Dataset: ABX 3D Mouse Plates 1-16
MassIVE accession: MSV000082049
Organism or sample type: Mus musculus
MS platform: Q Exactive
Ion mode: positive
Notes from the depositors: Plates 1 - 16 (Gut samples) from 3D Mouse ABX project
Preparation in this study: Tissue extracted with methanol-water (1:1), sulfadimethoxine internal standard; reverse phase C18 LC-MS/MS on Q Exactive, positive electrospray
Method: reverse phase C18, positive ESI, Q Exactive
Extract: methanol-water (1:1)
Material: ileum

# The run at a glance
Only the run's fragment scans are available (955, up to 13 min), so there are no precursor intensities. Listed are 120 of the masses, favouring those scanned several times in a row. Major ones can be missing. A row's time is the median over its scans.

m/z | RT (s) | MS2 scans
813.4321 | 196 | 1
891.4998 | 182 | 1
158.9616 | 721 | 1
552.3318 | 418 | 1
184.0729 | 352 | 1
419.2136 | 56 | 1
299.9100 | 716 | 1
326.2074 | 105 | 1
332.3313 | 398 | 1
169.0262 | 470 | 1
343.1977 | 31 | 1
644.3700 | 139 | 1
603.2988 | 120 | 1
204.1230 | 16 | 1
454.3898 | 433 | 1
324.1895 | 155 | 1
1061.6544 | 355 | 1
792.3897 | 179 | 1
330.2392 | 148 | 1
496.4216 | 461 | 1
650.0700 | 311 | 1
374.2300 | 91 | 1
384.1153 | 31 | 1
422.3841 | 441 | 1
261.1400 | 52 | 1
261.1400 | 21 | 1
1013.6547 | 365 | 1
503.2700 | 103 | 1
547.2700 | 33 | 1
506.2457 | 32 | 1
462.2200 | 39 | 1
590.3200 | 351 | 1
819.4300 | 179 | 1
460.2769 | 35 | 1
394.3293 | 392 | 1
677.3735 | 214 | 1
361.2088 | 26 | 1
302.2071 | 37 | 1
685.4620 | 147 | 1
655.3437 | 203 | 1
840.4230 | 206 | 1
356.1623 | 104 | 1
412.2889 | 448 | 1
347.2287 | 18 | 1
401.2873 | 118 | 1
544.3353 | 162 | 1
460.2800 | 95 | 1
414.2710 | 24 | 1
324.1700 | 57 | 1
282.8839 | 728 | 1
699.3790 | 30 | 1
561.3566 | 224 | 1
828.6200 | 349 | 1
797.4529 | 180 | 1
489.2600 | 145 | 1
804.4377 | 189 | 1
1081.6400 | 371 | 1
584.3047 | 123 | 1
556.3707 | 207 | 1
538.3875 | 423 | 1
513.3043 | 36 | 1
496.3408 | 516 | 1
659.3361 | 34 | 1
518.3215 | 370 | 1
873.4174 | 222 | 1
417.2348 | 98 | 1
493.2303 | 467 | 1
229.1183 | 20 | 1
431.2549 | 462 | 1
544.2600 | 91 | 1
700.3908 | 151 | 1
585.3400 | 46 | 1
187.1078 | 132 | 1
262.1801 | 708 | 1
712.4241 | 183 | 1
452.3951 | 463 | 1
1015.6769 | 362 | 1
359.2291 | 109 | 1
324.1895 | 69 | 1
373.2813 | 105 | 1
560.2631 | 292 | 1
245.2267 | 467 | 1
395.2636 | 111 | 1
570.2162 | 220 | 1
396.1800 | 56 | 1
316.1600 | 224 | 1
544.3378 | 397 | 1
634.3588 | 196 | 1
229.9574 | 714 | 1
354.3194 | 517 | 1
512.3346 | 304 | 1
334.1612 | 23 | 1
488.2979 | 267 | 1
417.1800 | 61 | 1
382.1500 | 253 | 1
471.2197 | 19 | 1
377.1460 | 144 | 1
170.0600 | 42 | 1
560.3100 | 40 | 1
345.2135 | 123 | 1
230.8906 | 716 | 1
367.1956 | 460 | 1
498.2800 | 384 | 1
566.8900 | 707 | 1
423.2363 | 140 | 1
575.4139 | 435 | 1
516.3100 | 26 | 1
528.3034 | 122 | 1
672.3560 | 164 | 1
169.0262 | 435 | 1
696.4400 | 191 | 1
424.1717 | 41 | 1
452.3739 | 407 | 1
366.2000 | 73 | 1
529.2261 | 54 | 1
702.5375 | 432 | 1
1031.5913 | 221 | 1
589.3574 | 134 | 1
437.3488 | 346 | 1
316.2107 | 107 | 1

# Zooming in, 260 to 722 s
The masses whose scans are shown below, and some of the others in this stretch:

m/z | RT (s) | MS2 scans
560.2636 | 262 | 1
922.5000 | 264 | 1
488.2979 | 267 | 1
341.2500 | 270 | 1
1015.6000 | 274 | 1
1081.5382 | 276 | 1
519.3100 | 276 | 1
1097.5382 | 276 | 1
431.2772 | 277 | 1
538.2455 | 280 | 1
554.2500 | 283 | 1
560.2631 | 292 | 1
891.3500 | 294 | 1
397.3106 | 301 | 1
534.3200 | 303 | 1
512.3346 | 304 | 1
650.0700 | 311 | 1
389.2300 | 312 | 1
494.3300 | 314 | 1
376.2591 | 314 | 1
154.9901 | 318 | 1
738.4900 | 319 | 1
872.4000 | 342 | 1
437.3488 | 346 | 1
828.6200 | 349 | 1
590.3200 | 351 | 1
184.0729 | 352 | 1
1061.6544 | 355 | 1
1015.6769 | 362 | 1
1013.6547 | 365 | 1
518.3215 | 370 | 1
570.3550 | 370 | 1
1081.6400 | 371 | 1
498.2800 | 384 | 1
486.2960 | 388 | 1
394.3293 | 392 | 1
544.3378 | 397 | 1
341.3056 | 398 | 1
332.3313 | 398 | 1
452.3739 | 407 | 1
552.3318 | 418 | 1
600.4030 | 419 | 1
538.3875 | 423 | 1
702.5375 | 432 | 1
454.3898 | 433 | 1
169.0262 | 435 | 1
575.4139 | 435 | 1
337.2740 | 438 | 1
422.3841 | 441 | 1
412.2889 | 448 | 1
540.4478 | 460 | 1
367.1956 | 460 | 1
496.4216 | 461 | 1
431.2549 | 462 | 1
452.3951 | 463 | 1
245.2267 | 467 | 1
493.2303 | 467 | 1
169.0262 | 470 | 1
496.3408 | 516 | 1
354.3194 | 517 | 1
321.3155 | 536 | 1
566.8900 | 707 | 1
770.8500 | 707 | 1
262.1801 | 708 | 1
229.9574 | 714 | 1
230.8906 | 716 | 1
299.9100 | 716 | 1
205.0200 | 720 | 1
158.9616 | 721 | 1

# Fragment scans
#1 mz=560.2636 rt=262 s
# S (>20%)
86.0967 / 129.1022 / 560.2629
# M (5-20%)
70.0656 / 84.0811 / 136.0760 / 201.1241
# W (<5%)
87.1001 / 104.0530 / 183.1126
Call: Small ions: 136.0760 C8H10NO+, 86.0967 C5H12N+, 84.0811 C5H10N+, 70.0656 C4H8N+. No confident formula. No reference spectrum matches.

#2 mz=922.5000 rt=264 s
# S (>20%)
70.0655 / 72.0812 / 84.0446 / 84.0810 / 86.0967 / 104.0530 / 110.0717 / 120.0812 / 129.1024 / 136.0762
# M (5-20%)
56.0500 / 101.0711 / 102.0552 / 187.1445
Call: Small ions: 136.0762 C8H10NO+, 120.0812 C8H10N+, 102.0552 C4H8NO2+, 101.0711 C4H9N2O+, 86.0967 C5H12N+, 84.0810 C5H10N+, 84.0446 C4H6NO+, 72.0812 C4H10N+, 70.0655 C4H8N+, 56.0500 C3H6N+. No confident formula. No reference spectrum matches.

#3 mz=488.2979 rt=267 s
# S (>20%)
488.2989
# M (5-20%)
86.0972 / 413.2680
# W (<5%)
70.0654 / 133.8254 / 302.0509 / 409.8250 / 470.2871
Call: [M+Na]+ of C26H43NO6; probably glycocholic acid, CC(CCC(=O)NCC(=O)O)C1CCC2C3C(O)CC4CC(O)CCC4(C)C3CC(O)C12C or a near isomer. Likely class: Steroids and steroid derivatives.
Peaks: 70.0654 C4H8N+; 86.0972 C5H12N+; 413.2680 C24H38NaO4+ loss of C2H5NO2; 470.2871 C26H41NNaO5+ loss of H2O; 488.2989 C26H43NNaO6+ (precursor)

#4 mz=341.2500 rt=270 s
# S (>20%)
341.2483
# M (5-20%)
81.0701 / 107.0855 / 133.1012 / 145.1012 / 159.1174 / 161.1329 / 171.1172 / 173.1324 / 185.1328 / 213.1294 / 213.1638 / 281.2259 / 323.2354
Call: Small ions: 159.1174 C12H15+, 133.1012 C10H13+, 107.0855 C8H11+, 81.0701 C6H9+. No confident formula. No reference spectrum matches.

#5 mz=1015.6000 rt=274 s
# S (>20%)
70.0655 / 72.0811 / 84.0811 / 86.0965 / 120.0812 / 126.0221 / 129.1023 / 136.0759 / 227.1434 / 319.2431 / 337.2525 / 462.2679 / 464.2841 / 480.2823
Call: Small ions: 136.0759 C8H10NO+, 120.0812 C8H10N+, 86.0965 C5H12N+, 84.0811 C5H10N+, 72.0811 C4H10N+, 70.0655 C4H8N+. No confident formula. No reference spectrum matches.

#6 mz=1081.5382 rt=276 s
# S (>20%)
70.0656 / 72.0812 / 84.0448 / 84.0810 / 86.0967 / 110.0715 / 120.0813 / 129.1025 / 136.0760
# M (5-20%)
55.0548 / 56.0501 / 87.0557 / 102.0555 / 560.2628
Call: Small ions: 136.0760 C8H10NO+, 120.0813 C8H10N+, 110.0715 C5H8N3+, 102.0555 C4H8NO2+, 87.0557 C3H7N2O+, 86.0967 C5H12N+, 84.0810 C5H10N+, 84.0448 C4H6NO+, 72.0812 C4H10N+, 70.0656 C4H8N+, 56.0501 C3H6N+, 55.0548 C4H7+. No confident formula. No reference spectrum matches.

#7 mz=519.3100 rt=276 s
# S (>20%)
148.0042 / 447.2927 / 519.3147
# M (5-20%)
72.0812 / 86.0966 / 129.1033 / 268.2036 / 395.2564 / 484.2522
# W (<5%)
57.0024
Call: Small ions: 86.0966 C5H12N+, 72.0812 C4H10N+. No confident formula. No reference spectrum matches.

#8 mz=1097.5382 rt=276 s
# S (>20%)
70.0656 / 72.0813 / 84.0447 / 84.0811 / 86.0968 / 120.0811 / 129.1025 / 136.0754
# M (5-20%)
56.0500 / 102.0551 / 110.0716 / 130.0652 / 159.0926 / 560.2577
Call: Small ions: 130.0652 C9H8N+, 120.0811 C8H10N+, 102.0551 C4H8NO2+, 86.0968 C5H12N+, 84.0811 C5H10N+, 84.0447 C4H6NO+, 72.0813 C4H10N+, 70.0656 C4H8N+, 56.0500 C3H6N+. No confident formula. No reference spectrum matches.

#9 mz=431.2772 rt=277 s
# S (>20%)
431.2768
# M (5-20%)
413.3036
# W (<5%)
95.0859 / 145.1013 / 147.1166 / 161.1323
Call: Tentative composition C24H40NaO5+. Likely class: Steroids and steroid derivatives.
Peaks: 95.0859 C7H11+; 145.1013 C11H13+; 147.1166 C11H15+; 161.1323 C12H17+; 431.2768 C24H40NaO5+ (precursor)

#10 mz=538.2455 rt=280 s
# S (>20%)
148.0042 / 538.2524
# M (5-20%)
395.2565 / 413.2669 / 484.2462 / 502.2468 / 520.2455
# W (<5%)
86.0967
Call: Ranked ion formulas (unconfirmed): C25H41NNaO8S+ 0.11. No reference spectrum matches.

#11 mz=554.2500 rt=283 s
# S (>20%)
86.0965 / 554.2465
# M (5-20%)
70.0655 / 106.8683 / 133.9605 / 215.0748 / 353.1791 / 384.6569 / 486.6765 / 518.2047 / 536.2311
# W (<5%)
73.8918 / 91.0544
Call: Small ions: 91.0544 C7H7+, 86.0965 C5H12N+, 70.0655 C4H8N+. No confident formula. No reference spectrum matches.

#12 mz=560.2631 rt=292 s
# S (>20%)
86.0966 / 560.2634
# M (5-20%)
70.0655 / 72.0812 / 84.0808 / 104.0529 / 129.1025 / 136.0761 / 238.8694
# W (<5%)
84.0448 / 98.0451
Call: Small ions: 136.0761 C8H10NO+, 86.0966 C5H12N+, 84.0808 C5H10N+, 84.0448 C4H6NO+, 72.0812 C4H10N+, 70.0655 C4H8N+. Ranked ion formulas (unconfirmed): C25H42N3O9S+ 0.08. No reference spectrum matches.

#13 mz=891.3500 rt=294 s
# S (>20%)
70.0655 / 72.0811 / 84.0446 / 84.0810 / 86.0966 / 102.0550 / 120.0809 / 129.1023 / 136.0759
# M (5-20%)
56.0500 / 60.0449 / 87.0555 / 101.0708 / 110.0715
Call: Small ions: 136.0759 C8H10NO+, 120.0809 C8H10N+, 110.0715 C5H8N3+, 102.0550 C4H8NO2+, 101.0708 C4H9N2O+, 87.0555 C3H7N2O+, 86.0966 C5H12N+, 84.0810 C5H10N+, 84.0446 C4H6NO+, 72.0811 C4H10N+, 70.0655 C4H8N+, 60.0449 C2H6NO+, 56.0500 C3H6N+. No confident formula. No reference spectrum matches.

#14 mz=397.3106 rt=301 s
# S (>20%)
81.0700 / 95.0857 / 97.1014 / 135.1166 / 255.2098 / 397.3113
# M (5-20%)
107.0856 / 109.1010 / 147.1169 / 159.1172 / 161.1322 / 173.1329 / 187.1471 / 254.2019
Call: Composition C27H41O2+; not identified further. Likely class: Steroids and steroid derivatives.
Peaks: 81.0700 C6H9+; 95.0857 C7H11+; 97.1014 C7H13+; 107.0856 C8H11+; 109.1010 C8H13+; 135.1166 C10H15+; 147.1169 C11H15+; 159.1172 C12H15+; 161.1322 C12H17+; 173.1329 C13H17+; 397.3113 C27H41O2+ (precursor)

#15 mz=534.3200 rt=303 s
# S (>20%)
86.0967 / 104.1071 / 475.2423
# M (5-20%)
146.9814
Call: Tentatively the lipid LPC 16:0;O (C24H50NO8P, [M+Na]+).
Peaks: 86.0967 C5H12N+; 104.1071 C5H14NO+; 146.9814 C2H5NaO4P+; 475.2423 C21H41NaO8P+ loss of C3H9N

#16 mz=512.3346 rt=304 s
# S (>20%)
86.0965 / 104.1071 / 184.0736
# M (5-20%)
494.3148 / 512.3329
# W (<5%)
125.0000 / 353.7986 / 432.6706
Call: Tentatively the lipid LPC 16:0;O (C24H50NO8P, [M+H]+).
Peaks: 86.0965 C5H12N+; 104.1071 C5H14NO+; 184.0736 C5H15NO4P+; 512.3329 C24H51NO8P+ (precursor)

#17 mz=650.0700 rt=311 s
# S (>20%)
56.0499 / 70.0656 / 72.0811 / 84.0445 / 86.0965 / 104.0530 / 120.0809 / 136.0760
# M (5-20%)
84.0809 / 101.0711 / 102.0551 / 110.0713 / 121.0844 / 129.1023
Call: Small ions: 136.0760 C8H10NO+, 120.0809 C8H10N+, 110.0713 C5H8N3+, 102.0551 C4H8NO2+, 101.0711 C4H9N2O+, 86.0965 C5H12N+, 84.0809 C5H10N+, 84.0445 C4H6NO+, 72.0811 C4H10N+, 70.0656 C4H8N+, 56.0499 C3H6N+. No confident formula. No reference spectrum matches.

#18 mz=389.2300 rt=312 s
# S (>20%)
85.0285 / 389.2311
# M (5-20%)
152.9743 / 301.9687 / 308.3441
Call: Ion C21H34NaO5+, likely [M+Na]+ of C21H34O5; structure open. A better scan would help confirm this.
Candidates for C21H34O5 [M+Na]+, with the chance of each: Cortolone, CC12CCC(O)CC1CCC1C2C(=O)CC2(C)C1CCC2(O)C(O)CO, p=35%; COC1CC2(CCC3(O2)C(C)C(=O)CC2C(C)(C)C(O)CCC23C)CO1, p=3%; not listed, p=62%
Peaks: 85.0285 C4H5O2+; 389.2311 C21H34NaO5+ (precursor)

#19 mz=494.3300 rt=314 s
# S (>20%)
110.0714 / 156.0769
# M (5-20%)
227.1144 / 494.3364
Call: Small ions: 156.0769 C6H10N3O2+, 110.0714 C5H8N3+. No confident formula. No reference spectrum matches.

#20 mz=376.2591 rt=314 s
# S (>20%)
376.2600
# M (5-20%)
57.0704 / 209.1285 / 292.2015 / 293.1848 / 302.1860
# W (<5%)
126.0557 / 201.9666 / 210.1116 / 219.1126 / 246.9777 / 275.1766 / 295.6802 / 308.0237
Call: Likely CC(C)(C)C(=O)Nc1cc(NC(=O)C(C)(C)C)cc(NC(=O)C(C)(C)C)c1 (C21H33N3O3, [M+H]+). Likely class: Benzene and substituted derivatives.
Candidates for C21H33N3O3 [M+H]+, with the chance of each: CC(C)(C)C(=O)Nc1cc(NC(=O)C(C)(C)C)cc(NC(=O)C(C)(C)C)c1, p=73%; not listed, p=27%
Peaks: 57.0704 C4H9+ (*C(C)(C)C); 126.0557 C6H8NO2+; 209.1285 C11H17N2O2+; 219.1126 C12H15N2O2+; 275.1766 C16H23N2O2+ (*c1cc(NC(=O)C(C)(C)C)cc(NC(=O)C(C)(C)C)c1); 292.2015 C16H26N3O2+ (*Nc1cc(NC(=O)C(C)(C)C)cc(NC(=O)C(C)(C)C)c1); 302.1860 C17H24N3O2+ loss of C4H10O; 376.2600 C21H34N3O3+ (precursor)

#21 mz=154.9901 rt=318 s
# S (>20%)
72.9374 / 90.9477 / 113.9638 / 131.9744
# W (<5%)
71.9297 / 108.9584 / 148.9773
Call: Likely inorganic or metal-containing ion.

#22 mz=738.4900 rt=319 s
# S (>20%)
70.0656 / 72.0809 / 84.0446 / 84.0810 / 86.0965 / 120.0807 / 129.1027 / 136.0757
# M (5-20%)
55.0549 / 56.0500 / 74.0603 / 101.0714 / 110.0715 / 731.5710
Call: Small ions: 120.0807 C8H10N+, 110.0715 C5H8N3+, 101.0714 C4H9N2O+, 86.0965 C5H12N+, 84.0810 C5H10N+, 84.0446 C4H6NO+, 74.0603 C3H8NO+, 72.0809 C4H10N+, 70.0656 C4H8N+, 56.0500 C3H6N+, 55.0549 C4H7+. Ranked ion formulas (unconfirmed): C39H68N3O10+ 0.10. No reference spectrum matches.

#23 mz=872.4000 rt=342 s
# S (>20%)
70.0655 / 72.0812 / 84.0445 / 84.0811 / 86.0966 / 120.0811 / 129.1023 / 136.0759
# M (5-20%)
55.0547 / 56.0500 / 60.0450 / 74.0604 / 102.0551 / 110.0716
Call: Small ions: 136.0759 C8H10NO+, 120.0811 C8H10N+, 110.0716 C5H8N3+, 102.0551 C4H8NO2+, 86.0966 C5H12N+, 84.0811 C5H10N+, 84.0445 C4H6NO+, 74.0604 C3H8NO+, 72.0812 C4H10N+, 70.0655 C4H8N+, 60.0450 C2H6NO+, 56.0500 C3H6N+, 55.0547 C4H7+. No confident formula. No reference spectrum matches.

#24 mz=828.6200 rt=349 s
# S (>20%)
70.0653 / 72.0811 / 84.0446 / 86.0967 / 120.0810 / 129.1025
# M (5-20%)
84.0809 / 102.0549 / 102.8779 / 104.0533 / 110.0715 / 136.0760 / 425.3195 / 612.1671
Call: Small ions: 136.0760 C8H10NO+, 120.0810 C8H10N+, 110.0715 C5H8N3+, 102.0549 C4H8NO2+, 86.0967 C5H12N+, 84.0809 C5H10N+, 84.0446 C4H6NO+, 72.0811 C4H10N+, 70.0653 C4H8N+. No confident formula. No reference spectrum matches.

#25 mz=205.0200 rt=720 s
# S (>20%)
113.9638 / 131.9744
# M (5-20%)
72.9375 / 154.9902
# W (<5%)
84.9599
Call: Likely inorganic or metal-containing ion.

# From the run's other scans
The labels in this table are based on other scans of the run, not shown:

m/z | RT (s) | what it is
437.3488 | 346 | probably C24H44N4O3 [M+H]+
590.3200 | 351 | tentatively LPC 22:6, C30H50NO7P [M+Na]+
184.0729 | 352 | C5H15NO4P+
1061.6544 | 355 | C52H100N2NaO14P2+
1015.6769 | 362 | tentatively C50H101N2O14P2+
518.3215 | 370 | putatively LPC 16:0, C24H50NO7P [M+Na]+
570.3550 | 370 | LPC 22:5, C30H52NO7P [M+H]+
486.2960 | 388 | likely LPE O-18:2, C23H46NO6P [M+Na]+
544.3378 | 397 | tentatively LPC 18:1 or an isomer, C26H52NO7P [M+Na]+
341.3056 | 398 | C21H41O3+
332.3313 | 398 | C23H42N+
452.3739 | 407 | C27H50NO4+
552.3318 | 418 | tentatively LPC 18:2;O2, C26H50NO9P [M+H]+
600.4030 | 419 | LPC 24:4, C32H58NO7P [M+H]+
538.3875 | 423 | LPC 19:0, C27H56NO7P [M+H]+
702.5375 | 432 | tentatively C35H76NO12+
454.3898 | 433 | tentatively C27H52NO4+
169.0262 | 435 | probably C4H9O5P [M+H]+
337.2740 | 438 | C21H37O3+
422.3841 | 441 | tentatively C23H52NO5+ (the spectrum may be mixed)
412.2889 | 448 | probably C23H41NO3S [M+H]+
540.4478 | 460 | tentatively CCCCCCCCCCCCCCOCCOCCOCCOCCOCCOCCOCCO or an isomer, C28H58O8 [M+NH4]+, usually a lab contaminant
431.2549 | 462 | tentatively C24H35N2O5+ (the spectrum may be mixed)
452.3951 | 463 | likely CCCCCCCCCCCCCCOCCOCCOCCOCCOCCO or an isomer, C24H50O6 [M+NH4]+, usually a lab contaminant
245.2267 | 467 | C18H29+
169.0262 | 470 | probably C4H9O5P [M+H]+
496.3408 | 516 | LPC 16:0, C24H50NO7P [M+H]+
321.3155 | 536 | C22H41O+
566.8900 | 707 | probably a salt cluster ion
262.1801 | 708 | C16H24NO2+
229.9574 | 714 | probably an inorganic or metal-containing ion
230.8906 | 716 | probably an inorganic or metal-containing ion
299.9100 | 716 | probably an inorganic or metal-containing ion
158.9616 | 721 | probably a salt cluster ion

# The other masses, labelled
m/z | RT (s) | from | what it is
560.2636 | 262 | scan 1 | unlabelled
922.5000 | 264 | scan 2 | unlabelled
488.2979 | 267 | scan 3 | likely glycocholic acid or an isomer, C26H43NO6 [M+Na]+
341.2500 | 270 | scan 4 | unlabelled
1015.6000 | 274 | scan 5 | unlabelled
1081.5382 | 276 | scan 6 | unlabelled
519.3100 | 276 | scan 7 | unlabelled
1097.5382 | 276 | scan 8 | unlabelled
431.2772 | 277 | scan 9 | tentatively C24H40NaO5+
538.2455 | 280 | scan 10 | unlabelled
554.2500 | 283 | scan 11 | unlabelled
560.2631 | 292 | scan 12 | unlabelled
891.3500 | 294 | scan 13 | unlabelled
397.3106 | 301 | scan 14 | C27H41O2+
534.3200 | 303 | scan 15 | tentatively LPC 16:0;O, C24H50NO8P [M+Na]+
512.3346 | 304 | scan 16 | tentatively LPC 16:0;O, C24H50NO8P [M+H]+
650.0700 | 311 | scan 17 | unlabelled
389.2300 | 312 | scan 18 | probably C21H34O5 [M+Na]+
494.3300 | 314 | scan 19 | unlabelled
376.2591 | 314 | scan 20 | likely CC(C)(C)C(=O)Nc1cc(NC(=O)C(C)(C)C)cc(NC(=O)C(C)(C)C)c1, C21H33N3O3 [M+H]+, usually a lab contaminant
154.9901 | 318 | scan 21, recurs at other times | probably an inorganic or metal-containing ion (perhaps background, or a peak's tail)
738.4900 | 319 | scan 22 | unlabelled
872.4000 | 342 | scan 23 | unlabelled
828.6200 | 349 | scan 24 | unlabelled
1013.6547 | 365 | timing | probably [2M+Na]+ of the molecule that gives 518.3215 (putatively LPC 16:0)
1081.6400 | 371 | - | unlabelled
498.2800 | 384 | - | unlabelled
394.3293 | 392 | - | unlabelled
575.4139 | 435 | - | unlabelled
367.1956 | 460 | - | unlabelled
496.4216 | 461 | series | probably a PEG-type polymer or detergent, in a series with steps of C2H4O
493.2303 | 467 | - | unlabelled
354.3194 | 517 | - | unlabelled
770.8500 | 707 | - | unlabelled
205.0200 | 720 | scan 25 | probably an inorganic or metal-containing ion

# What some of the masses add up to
- At 370 s, 2 masses probably come from one molecule, putatively LPC 16:0 (C24H50NO7P): 518.3215 [M+Na]+ and 1013.6547 [2M+Na]+.